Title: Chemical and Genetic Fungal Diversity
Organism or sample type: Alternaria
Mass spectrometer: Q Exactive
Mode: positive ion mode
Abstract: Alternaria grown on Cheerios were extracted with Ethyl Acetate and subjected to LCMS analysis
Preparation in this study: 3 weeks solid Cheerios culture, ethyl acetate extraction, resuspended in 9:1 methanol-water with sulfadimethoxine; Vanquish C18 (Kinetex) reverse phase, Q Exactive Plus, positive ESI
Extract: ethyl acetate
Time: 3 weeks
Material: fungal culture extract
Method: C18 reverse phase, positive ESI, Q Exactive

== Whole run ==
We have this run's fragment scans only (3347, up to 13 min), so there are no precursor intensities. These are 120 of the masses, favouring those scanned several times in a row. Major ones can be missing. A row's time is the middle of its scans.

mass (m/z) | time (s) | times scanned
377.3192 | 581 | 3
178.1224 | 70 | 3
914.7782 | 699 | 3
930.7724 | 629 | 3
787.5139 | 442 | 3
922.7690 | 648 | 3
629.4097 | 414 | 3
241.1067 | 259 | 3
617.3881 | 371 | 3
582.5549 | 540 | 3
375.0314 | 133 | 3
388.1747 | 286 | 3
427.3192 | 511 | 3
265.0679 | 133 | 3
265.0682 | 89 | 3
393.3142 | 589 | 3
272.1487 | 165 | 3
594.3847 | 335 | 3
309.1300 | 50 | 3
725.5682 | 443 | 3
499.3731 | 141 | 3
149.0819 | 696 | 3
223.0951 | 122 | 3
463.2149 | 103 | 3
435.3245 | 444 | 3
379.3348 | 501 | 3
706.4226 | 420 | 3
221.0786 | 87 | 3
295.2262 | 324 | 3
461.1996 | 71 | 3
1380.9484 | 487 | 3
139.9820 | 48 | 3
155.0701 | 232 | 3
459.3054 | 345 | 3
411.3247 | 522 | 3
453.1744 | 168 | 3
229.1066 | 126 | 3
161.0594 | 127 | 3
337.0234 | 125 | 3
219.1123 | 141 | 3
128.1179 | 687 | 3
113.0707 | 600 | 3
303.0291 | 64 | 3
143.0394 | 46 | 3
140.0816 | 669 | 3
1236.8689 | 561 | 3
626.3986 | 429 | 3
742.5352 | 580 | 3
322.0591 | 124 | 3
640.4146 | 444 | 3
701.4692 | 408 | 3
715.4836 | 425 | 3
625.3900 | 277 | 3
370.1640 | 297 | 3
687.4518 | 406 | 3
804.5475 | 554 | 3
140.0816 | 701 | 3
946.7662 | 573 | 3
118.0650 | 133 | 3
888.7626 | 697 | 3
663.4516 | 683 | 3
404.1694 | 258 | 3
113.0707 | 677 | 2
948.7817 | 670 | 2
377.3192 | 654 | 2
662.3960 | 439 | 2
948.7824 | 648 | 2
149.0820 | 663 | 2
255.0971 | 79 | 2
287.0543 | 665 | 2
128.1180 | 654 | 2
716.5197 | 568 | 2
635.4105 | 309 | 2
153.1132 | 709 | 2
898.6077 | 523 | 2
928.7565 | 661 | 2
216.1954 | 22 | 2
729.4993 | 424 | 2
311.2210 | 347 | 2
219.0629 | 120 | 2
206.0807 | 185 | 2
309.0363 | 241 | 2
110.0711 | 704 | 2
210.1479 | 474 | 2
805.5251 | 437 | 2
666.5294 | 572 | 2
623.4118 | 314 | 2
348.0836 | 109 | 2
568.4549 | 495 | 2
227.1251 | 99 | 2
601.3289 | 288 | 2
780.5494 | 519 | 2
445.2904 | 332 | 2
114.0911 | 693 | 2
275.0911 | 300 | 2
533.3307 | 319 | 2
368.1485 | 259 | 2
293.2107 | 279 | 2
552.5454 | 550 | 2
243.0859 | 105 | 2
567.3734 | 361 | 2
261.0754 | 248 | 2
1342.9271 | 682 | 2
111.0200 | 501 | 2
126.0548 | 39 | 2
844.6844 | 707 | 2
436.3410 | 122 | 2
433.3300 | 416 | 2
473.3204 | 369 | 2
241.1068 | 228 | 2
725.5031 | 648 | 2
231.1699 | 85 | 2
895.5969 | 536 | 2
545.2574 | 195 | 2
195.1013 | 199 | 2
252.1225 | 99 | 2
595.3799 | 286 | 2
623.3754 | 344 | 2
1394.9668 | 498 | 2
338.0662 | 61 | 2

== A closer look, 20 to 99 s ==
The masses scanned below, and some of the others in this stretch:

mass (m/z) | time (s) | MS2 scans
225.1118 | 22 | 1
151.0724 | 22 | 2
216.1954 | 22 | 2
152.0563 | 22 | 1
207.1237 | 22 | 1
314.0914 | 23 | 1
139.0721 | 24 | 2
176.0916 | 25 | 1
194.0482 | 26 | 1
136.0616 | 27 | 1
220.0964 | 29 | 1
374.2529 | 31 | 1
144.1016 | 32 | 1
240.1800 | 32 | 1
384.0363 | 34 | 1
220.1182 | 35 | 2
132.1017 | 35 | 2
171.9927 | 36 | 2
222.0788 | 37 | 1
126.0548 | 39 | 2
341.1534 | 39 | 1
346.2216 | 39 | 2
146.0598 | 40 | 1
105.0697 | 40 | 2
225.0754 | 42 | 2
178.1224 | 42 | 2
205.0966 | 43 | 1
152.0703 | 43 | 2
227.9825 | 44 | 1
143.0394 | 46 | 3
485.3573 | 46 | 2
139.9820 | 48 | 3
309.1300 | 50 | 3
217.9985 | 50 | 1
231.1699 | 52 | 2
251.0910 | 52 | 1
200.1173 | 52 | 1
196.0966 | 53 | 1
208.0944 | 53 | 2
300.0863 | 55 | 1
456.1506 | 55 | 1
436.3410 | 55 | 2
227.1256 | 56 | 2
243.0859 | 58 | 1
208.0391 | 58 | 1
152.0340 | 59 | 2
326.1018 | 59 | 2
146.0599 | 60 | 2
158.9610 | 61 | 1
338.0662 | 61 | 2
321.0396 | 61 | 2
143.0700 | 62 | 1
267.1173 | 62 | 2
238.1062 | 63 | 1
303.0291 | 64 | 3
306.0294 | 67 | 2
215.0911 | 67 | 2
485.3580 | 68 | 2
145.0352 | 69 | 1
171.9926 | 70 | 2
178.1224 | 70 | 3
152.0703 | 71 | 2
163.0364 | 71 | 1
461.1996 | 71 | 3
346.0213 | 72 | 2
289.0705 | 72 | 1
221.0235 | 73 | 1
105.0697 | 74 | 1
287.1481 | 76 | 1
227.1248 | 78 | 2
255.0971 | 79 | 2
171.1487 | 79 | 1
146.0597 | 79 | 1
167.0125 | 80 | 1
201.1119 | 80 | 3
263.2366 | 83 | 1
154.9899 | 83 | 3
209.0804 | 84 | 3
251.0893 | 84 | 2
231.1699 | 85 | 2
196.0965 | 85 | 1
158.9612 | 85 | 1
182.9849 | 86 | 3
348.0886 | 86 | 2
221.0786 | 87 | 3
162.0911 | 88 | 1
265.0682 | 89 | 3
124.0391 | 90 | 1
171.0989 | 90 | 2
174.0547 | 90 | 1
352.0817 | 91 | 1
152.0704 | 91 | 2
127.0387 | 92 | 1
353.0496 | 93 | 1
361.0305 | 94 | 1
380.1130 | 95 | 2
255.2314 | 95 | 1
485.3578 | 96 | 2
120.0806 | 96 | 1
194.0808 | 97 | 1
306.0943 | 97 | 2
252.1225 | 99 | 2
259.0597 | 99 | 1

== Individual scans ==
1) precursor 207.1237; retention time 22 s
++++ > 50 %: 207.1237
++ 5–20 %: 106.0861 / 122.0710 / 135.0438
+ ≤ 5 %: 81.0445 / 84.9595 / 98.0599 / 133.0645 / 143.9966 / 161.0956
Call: Best ion formula, uncertain: C10H15N4O+. The call may need more than this one scan. Confidence 0.56.
Peaks: 81.0445 = C4H5N2+ | 98.0599 = C5H8NO+ | 122.0710 = C6H8N3+ | 207.1237 = C10H15N4O+ precursor

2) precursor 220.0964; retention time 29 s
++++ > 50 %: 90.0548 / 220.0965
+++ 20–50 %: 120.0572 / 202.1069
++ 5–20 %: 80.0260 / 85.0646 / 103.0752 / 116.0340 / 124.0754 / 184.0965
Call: Best ion formula, uncertain: C12H14NO3+. Confidence 0.71.
Peaks: 80.0260 = C5H4O+• | 85.0646 = C5H9O+ | 90.0548 = C3H8NO2+ | 116.0340 = C4H6NO3+ | 120.0572 = C8H8O+• | 124.0754 = C7H10NO+ | 220.0965 = C12H14NO3+ precursor

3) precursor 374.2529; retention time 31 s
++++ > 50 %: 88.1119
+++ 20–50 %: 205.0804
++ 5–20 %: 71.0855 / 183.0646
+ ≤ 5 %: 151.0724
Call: Formula candidates: C19H36NO6+ 0.35. Small ions: 88.1119 C5H14N+, 71.0855 C5H11+.

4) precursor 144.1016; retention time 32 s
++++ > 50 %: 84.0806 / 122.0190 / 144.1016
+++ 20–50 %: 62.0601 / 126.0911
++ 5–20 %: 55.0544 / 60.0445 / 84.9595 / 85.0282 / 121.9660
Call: The ion is C7H14NO2+. Confidence 0.99.
Peaks: 55.0544 = C4H7+ | 60.0445 = C2H6NO+ | 62.0601 = C2H8NO+ | 84.0806 = C5H10N+ | 85.0282 = C4H5O2+ | 126.0911 = C7H12NO+ | 144.1016 = C7H14NO2+ precursor

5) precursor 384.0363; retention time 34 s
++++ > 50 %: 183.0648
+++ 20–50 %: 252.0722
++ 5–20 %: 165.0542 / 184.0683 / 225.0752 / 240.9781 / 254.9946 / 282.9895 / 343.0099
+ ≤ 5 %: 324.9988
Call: Unknown.

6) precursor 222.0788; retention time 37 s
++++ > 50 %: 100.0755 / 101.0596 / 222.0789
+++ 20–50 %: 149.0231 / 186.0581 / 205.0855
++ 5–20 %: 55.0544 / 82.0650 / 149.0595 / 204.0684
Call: Likely formula C8H15NO4S ([M+H]+, ion C8H16NO4S+). Confidence 0.94. Class: Carboxylic acids and derivatives.
Structure candidates for C8H15NO4S [M+H]+, most likely first: 5-[[(1R)-1-carboxy-2-sulfanylethyl]amino]pentanoic acid, O=C(O)CCCCNC(CS)C(=O)O: 15% | something else: 85%
Peaks: 55.0544 = C4H7+ | 82.0650 = C5H8N+ | 100.0755 = C5H10NO+ | 101.0596 = C5H9O2+ | 186.0581 = C8H12NO2S+ | 204.0684 = C8H14NO3S+ | 222.0789 = C8H16NO4S+ precursor

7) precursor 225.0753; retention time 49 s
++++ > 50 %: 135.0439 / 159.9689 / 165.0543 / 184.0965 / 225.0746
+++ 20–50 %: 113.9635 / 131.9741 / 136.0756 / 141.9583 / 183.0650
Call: Best ion formula, uncertain: C11H13O5+.

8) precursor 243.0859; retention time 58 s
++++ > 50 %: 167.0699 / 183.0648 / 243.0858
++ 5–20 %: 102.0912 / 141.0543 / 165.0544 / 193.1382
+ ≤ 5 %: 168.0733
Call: Likely formula C11H14O6 ([M+H]+, ion C11H15O6+). Confidence 0.94. Class: Pyrans.
Peaks: 141.0543 = C7H9O3+ | 165.0544 = C9H9O3+ | 167.0699 = C9H11O3+ | 183.0648 = C9H11O4+ | 243.0858 = C11H15O6+ precursor

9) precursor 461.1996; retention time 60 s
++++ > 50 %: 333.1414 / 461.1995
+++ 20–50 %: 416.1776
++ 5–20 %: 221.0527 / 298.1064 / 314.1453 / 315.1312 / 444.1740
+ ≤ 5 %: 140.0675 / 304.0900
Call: Likely formula C20H30N4O7 ([M+Na]+, ion C20H30N4NaO7+). Confidence 0.99. Class: Carboxylic acids and derivatives.
Peaks: 140.0675 = C5H11NNaO2+ | 221.0527 = C8H10N2NaO4+ | 298.1064 = C17H16NO4+ | 304.0900 = C12H15N3NaO5+ | 315.1312 = C15H20N2NaO4+ | 333.1414 = C15H22N2NaO5+ | 416.1776 = C19H27N3NaO6+ | 444.1740 = C20H27N3NaO7+ | 461.1995 = C20H30N4NaO7+ precursor

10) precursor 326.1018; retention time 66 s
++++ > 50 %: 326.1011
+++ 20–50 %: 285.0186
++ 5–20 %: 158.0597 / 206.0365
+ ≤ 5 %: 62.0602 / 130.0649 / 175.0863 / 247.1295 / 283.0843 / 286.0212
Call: Small ions: 130.0649 C9H8N+, 62.0602 C2H8NO+.

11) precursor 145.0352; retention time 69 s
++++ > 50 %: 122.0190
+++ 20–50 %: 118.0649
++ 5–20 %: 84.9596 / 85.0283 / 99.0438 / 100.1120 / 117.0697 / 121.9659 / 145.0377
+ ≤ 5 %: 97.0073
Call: Small ions: 99.0438 C5H7O2+, 85.0283 C4H5O2+.

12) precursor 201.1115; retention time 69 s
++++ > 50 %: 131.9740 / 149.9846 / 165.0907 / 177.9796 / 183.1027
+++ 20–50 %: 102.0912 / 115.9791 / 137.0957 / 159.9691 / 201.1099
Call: The ion is C10H17O4+. A better scan would help confirm this.

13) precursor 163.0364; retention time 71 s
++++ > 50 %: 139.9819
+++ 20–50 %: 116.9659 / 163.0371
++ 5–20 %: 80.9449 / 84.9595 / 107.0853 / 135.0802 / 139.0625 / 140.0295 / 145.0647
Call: The ion is C7H8NaO3+. This ion alone may not settle the call. Some main peaks are unassigned, so the spectrum may be mixed.

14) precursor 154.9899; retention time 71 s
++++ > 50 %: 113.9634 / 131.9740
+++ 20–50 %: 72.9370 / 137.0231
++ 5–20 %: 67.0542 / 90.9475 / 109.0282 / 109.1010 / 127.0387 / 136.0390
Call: Reads as iron adduct ion (FeC4H7N2O+). Confidence 0.93.

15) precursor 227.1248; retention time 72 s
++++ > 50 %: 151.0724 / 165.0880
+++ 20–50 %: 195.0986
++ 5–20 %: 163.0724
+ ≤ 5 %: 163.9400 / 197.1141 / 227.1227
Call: Mass differences fit CH4O to 195.0986.

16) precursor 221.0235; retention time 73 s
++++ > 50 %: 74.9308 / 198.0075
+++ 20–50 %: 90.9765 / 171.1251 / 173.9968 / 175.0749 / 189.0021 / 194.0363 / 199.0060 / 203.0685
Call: Reads as calcium adduct ion (CaC5H12N3O2Cl+). Confidence 0.56.

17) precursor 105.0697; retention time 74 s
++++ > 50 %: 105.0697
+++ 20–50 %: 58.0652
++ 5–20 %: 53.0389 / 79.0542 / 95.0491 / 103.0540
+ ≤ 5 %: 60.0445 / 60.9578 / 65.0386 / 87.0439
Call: The ion is C8H9+.

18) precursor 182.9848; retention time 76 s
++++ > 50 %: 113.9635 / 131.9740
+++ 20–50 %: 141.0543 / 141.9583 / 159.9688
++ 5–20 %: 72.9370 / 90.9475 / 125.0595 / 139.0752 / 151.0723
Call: Reads as inorganic or metal-containing ion. Confidence 0.80.

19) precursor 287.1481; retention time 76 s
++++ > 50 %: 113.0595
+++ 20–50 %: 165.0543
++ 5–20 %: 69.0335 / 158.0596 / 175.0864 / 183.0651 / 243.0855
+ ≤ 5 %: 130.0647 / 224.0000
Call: [M+H]+ of C14H22O6; best candidate, uncertain: C=C(C)C(=O)OCCOCCOCCOC(=O)C(=C)C. Confidence 0.66. Class: Carboxylic acids and derivatives.
Structure candidates for C14H22O6 [M+H]+, most likely first: C=C(C)C(=O)OCCOCCOCCOC(=O)C(=C)C: 66% | something else: 34%
Peaks: 69.0335 = C4H5O+ | 113.0595 = C6H9O2+ | 183.0651 = C9H11O4+ | 243.0855 = C11H15O6+

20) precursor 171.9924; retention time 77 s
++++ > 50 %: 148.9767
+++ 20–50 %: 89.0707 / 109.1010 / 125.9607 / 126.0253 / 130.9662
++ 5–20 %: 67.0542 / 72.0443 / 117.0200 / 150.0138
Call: Reads as iron adduct ion (FeC4H8N2O2+). Confidence 0.71.

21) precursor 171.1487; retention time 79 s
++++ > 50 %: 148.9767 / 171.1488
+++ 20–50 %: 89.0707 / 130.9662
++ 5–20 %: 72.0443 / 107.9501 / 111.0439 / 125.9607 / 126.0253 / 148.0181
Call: Best ion formula, uncertain: C9H19N2O+. Some main peaks are unassigned, so the spectrum may be mixed.

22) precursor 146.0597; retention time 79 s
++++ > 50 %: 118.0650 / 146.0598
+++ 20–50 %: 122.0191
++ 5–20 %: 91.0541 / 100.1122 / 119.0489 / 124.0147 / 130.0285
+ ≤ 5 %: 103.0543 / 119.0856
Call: Best ion formula, uncertain: C9H8NO+. Confidence 0.88.
Peaks: 91.0541 = C7H7+ | 103.0543 = C8H7+ | 118.0650 = C8H8N+ | 119.0489 = C8H7O+ | 146.0598 = C9H8NO+ precursor

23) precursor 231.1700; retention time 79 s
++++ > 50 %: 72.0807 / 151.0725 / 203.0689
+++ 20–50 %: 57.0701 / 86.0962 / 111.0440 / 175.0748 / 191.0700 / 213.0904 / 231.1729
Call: The ion is C11H23N2O3+. A better scan would help confirm this.

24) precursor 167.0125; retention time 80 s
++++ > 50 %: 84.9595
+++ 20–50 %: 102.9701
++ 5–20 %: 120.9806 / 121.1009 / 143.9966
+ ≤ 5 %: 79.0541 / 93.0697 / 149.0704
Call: Reads as inorganic or metal-containing ion. Confidence 0.80.

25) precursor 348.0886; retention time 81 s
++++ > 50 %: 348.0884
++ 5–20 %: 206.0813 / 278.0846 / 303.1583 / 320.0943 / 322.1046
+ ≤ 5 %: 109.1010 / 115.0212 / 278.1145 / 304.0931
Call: Formula candidates: C17H18NO5S+ 0.57. Top candidate: [M+H]+ of C17H17NO5S. Under C17H18NO5S+: fragment formulas: 320.0943 C16H18NO4S+, 278.0846 C14H16NO3S+, 206.0813 C11H12NO3+, 115.0212 C5H7OS+, 109.1010 C8H13+. Mass differences fit CO to 320.0943.

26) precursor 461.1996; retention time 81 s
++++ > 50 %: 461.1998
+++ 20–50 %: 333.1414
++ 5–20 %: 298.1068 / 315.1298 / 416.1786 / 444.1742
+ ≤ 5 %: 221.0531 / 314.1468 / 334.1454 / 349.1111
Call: Likely formula C20H30N4O7 ([M+Na]+, ion C20H30N4NaO7+). Confidence 0.99. Class: Carboxylic acids and derivatives.
Peaks: 221.0531 = C8H10N2NaO4+ | 298.1068 = C17H16NO4+ | 314.1468 = C15H21N3NaO3+ | 333.1414 = C15H22N2NaO5+ | 349.1111 = C13H18N4NaO6+ | 416.1786 = C19H27N3NaO6+ | 444.1742 = C20H27N3NaO7+ | 461.1998 = C20H30N4NaO7+ precursor

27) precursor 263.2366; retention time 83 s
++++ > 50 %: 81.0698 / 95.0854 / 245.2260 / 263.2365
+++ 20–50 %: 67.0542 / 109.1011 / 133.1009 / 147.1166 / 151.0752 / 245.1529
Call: Likely formula C18H32O2 ([M+H-H2O]+, ion C18H31O+). Confidence 0.78. Class: Fatty Acyls.
Peaks: 67.0542 = C5H7+ | 81.0698 = C6H9+ | 95.0854 = C7H11+ | 109.1011 = C8H13+ | 133.1009 = C10H13+ | 147.1166 = C11H15+ | 245.2260 = C18H29+ | 263.2365 = C18H31O+ precursor

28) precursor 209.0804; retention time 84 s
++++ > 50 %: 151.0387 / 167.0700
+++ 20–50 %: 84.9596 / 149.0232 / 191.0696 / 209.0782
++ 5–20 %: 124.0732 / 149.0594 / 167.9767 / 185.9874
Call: Formula candidates: C11H13O4+ 0.91. Under C11H13O4+: fragments: 191.0696 C11H11O3+, 167.0700 C9H11O3+, 151.0387 C8H7O3+, 149.0594 C9H9O2+, 149.0232 C8H5O3+. Mass differences fit H2O to 191.0696, C2H2O to 167.0700, C2H4O2 to 149.0594.

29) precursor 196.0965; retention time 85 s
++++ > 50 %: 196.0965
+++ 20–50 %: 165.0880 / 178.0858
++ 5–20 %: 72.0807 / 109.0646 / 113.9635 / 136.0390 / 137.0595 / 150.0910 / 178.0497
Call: The ion is C10H14NO3+. Confidence 0.99.
Peaks: 72.0807 = C4H10N+ | 109.0646 = C7H9O+ | 136.0390 = C7H6NO2+ | 137.0595 = C8H9O2+ | 150.0910 = C9H12NO+ | 178.0858 = C10H12NO2+ | 196.0965 = C10H14NO3+ precursor

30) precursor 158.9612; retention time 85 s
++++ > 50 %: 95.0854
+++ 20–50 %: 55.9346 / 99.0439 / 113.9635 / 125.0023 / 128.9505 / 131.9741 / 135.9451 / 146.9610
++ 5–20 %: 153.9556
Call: Reads as iron adduct ion (FeC3H5NO3+). Confidence 0.97.

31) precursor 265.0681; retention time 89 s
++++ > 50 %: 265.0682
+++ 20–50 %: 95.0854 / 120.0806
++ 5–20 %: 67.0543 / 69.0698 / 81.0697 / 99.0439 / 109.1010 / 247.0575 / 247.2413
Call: Mass differences fit H2O to 247.0575. Small ions: 109.1010 C8H13+, 99.0439 C5H7O2+, 95.0854 C7H11+, 81.0697 C6H9+, 69.0698 C5H9+, 67.0543 C5H7+.

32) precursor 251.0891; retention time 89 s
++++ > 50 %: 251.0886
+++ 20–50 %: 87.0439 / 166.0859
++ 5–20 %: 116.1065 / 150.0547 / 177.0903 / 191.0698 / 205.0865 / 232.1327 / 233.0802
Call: Best ion formula, uncertain: C11H16NaO5+. This ion alone may not settle the call.

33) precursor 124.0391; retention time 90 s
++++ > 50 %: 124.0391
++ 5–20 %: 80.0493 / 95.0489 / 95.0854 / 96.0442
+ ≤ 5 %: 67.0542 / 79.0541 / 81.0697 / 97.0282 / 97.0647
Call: [M+H]+ of C6H5NO2, probably nicotinic acid, O=C(O)c1cccnc1.

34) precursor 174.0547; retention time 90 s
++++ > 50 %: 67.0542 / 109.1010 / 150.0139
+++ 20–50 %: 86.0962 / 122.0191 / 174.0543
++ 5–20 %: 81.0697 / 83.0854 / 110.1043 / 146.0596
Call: The ion is C10H8NO2+. A better scan would help confirm this. Some main peaks are unassigned, so the spectrum may be mixed.

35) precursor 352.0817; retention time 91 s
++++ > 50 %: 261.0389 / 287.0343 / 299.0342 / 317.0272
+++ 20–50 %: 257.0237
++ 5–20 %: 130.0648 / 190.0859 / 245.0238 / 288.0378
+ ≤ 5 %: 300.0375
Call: [M+NH4]+ of C13H16Cl2N2O4; a weak lead is CC(=O)Nc1ccc(C(O)C(CO)NC(=O)C(Cl)Cl)cc1 or something close to it. A better scan would help confirm this. Confidence 0.50.
Structure candidates for C13H16Cl2N2O4 [M+NH4]+, most likely first: CC(=O)Nc1ccc(C(O)C(CO)NC(=O)C(Cl)Cl)cc1: 31% | something else: 69%
Peaks: 130.0648 = C9H8N+ | 190.0859 = C11H12NO2+ | 245.0238 = C10H11Cl2N2O+ | 257.0237 = C11H11Cl2N2O+ | 261.0389 = C7H15Cl2N2O4+ | 287.0343 = C12H13Cl2N2O2+ | 299.0342 = C13H13Cl2N2O2+

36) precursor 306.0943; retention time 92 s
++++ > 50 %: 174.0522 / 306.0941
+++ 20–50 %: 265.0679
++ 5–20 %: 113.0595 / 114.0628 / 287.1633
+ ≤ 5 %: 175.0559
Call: Best ion formula, uncertain: C13H17NNaO6+. This ion alone may not settle the call. Confidence 0.82.
Peaks: 113.0595 = C6H9O2+ | 174.0522 = C8H9NNaO2+ | 265.0679 = C11H14NaO6+ | 306.0941 = C13H17NNaO6+ precursor

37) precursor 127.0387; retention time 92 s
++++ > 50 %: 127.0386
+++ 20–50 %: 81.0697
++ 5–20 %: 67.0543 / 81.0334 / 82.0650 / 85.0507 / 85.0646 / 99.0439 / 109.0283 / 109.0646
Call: Mass differences fit H2O to 109.0283, CO to 99.0439, CH2O2 to 81.0334. Small ions: 109.0283 C6H5O2+, 99.0439 C5H7O2+, 81.0334 C5H5O+, 67.0543 C5H7+.

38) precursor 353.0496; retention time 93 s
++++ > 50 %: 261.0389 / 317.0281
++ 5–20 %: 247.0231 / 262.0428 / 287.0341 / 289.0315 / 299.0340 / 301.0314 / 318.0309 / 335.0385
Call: Best ion formula, uncertain: C15H13O10+. Confidence 0.62.
Peaks: 247.0231 = C12H7O6+ | 261.0389 = C13H9O6+ | 317.0281 = C15H9O8+ | 335.0385 = C15H11O9+

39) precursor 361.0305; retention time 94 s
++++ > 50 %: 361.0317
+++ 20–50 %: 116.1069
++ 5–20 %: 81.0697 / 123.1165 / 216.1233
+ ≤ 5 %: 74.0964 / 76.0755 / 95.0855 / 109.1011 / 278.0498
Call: Small ions: 123.1165 C9H15+, 116.1069 C6H14NO+, 109.1011 C8H13+, 95.0855 C7H11+, 81.0697 C6H9+, 76.0755 C3H10NO+, 74.0964 C4H12N+.

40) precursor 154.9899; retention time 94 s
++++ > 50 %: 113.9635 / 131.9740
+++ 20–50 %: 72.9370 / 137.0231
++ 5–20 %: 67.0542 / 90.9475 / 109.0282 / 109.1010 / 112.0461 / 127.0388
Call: Reads as iron adduct ion (FeC4H7N2O+). Confidence 0.93.

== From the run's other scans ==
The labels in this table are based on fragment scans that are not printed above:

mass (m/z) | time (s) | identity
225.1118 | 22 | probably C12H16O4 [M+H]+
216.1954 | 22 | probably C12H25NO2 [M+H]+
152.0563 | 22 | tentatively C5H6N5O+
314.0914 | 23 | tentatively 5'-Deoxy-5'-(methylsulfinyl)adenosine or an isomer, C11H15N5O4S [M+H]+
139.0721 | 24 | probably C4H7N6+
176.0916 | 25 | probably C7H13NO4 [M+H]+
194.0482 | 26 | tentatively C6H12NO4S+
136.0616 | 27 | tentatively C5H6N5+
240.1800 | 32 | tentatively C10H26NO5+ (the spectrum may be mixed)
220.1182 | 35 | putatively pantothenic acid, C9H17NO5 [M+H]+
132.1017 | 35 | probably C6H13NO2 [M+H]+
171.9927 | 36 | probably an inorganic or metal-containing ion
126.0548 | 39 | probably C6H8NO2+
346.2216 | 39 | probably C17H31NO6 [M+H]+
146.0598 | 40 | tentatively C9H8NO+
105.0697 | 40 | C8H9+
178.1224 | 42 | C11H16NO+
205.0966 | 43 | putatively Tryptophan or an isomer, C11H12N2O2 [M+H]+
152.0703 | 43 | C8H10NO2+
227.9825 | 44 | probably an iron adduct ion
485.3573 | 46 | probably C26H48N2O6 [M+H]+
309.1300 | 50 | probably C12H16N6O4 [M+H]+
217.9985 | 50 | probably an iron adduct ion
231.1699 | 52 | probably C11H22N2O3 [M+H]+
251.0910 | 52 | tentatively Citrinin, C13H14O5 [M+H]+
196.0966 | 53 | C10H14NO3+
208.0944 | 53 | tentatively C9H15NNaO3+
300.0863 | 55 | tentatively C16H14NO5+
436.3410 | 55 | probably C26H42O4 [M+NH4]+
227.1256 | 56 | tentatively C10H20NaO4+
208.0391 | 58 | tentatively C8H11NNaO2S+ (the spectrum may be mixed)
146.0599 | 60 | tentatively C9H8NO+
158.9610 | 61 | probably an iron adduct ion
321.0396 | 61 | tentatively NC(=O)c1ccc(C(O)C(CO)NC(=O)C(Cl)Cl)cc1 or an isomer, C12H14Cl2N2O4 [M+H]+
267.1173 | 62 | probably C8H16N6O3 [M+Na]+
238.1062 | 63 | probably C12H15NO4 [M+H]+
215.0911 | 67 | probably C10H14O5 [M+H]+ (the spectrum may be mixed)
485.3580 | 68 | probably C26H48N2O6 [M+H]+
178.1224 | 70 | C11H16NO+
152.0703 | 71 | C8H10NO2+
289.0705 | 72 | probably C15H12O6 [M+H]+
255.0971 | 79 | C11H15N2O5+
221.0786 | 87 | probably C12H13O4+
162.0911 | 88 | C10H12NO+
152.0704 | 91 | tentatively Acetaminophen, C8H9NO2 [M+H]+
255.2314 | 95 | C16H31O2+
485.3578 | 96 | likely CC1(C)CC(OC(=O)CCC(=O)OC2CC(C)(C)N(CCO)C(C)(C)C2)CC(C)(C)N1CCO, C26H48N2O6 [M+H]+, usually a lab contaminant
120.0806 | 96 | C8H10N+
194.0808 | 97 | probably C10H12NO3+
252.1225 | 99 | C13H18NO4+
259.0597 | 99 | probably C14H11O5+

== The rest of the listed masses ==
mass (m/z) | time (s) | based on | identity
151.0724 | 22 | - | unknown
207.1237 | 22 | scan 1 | tentatively C10H15N4O+
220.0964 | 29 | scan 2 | tentatively C12H14NO3+
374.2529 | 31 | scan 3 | unknown
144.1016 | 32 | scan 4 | C7H14NO2+
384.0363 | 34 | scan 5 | unknown
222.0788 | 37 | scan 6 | probably C8H15NO4S [M+H]+
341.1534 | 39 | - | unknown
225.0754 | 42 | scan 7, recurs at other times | tentatively C11H13O5+ (perhaps background, or a peak's tail)
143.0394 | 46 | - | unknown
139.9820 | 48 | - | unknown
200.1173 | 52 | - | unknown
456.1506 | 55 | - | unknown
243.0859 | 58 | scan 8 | probably C11H14O6 [M+H]+
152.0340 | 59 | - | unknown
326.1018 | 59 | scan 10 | unknown
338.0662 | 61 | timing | probably [M+NH4]+ of the molecule that gives 321.0396 (tentatively NC(=O)c1ccc(C(O)C(CO)NC(=O)C(Cl)Cl)cc1 or an isomer)
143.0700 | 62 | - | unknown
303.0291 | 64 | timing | probably [M+H-H2O]+ of the molecule that gives 321.0396 (tentatively NC(=O)c1ccc(C(O)C(CO)NC(=O)C(Cl)Cl)cc1 or an isomer)
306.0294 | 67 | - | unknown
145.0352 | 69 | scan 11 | unknown
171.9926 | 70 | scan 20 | probably an iron adduct ion
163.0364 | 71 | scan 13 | probably C7H8NaO3+ (the spectrum may be mixed)
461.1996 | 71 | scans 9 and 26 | probably C20H30N4O7 [M+Na]+
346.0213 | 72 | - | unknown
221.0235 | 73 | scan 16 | probably a calcium adduct ion
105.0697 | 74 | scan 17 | probably C8H9+
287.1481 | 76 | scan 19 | tentatively C=C(C)C(=O)OCCOCCOCCOC(=O)C(=C)C, C14H22O6 [M+H]+, usually a lab contaminant
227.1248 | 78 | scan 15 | unknown
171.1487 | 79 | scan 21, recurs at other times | tentatively C9H19N2O+ (the spectrum may be mixed) (perhaps background, or a peak's tail)
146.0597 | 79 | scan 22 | tentatively C9H8NO+
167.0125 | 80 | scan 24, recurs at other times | probably an inorganic or metal-containing ion (perhaps background, or a peak's tail)
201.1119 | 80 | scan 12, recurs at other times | probably C10H17O4+ (perhaps background, or a peak's tail)
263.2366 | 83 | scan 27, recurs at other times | probably C18H32O2 [M+H-H2O]+ (perhaps background, or a peak's tail)
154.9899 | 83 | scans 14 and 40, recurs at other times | probably an iron adduct ion (perhaps background, or a peak's tail)
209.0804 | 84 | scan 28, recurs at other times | unknown (perhaps background, or a peak's tail)
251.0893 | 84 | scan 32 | tentatively C11H16NaO5+
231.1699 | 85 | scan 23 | probably C11H23N2O3+
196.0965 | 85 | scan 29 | C10H14NO3+
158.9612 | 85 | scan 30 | probably an iron adduct ion
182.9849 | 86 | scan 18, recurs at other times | probably an inorganic or metal-containing ion (perhaps background, or a peak's tail)
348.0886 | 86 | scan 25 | unknown
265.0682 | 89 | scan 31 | unknown
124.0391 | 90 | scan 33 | likely nicotinic acid, C6H5NO2 [M+H]+
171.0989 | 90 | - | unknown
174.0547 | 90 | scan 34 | probably C10H8NO2+ (the spectrum may be mixed)
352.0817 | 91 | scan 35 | tentatively CC(=O)Nc1ccc(C(O)C(CO)NC(=O)C(Cl)Cl)cc1 or an isomer, C13H16Cl2N2O4 [M+NH4]+
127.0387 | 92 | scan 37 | unknown
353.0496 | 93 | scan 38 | tentatively C15H13O10+
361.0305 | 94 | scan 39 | unknown
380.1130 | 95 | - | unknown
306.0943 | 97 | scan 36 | tentatively C13H17NNaO6+

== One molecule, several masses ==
- At 61 s, 3 masses probably come from one molecule, tentatively NC(=O)c1ccc(C(O)C(CO)NC(=O)C(Cl)Cl)cc1 or an isomer (C12H14Cl2N2O4): 321.0396 [M+H]+, 338.0662 [M+NH4]+ and 303.0291 [M+H-H2O]+.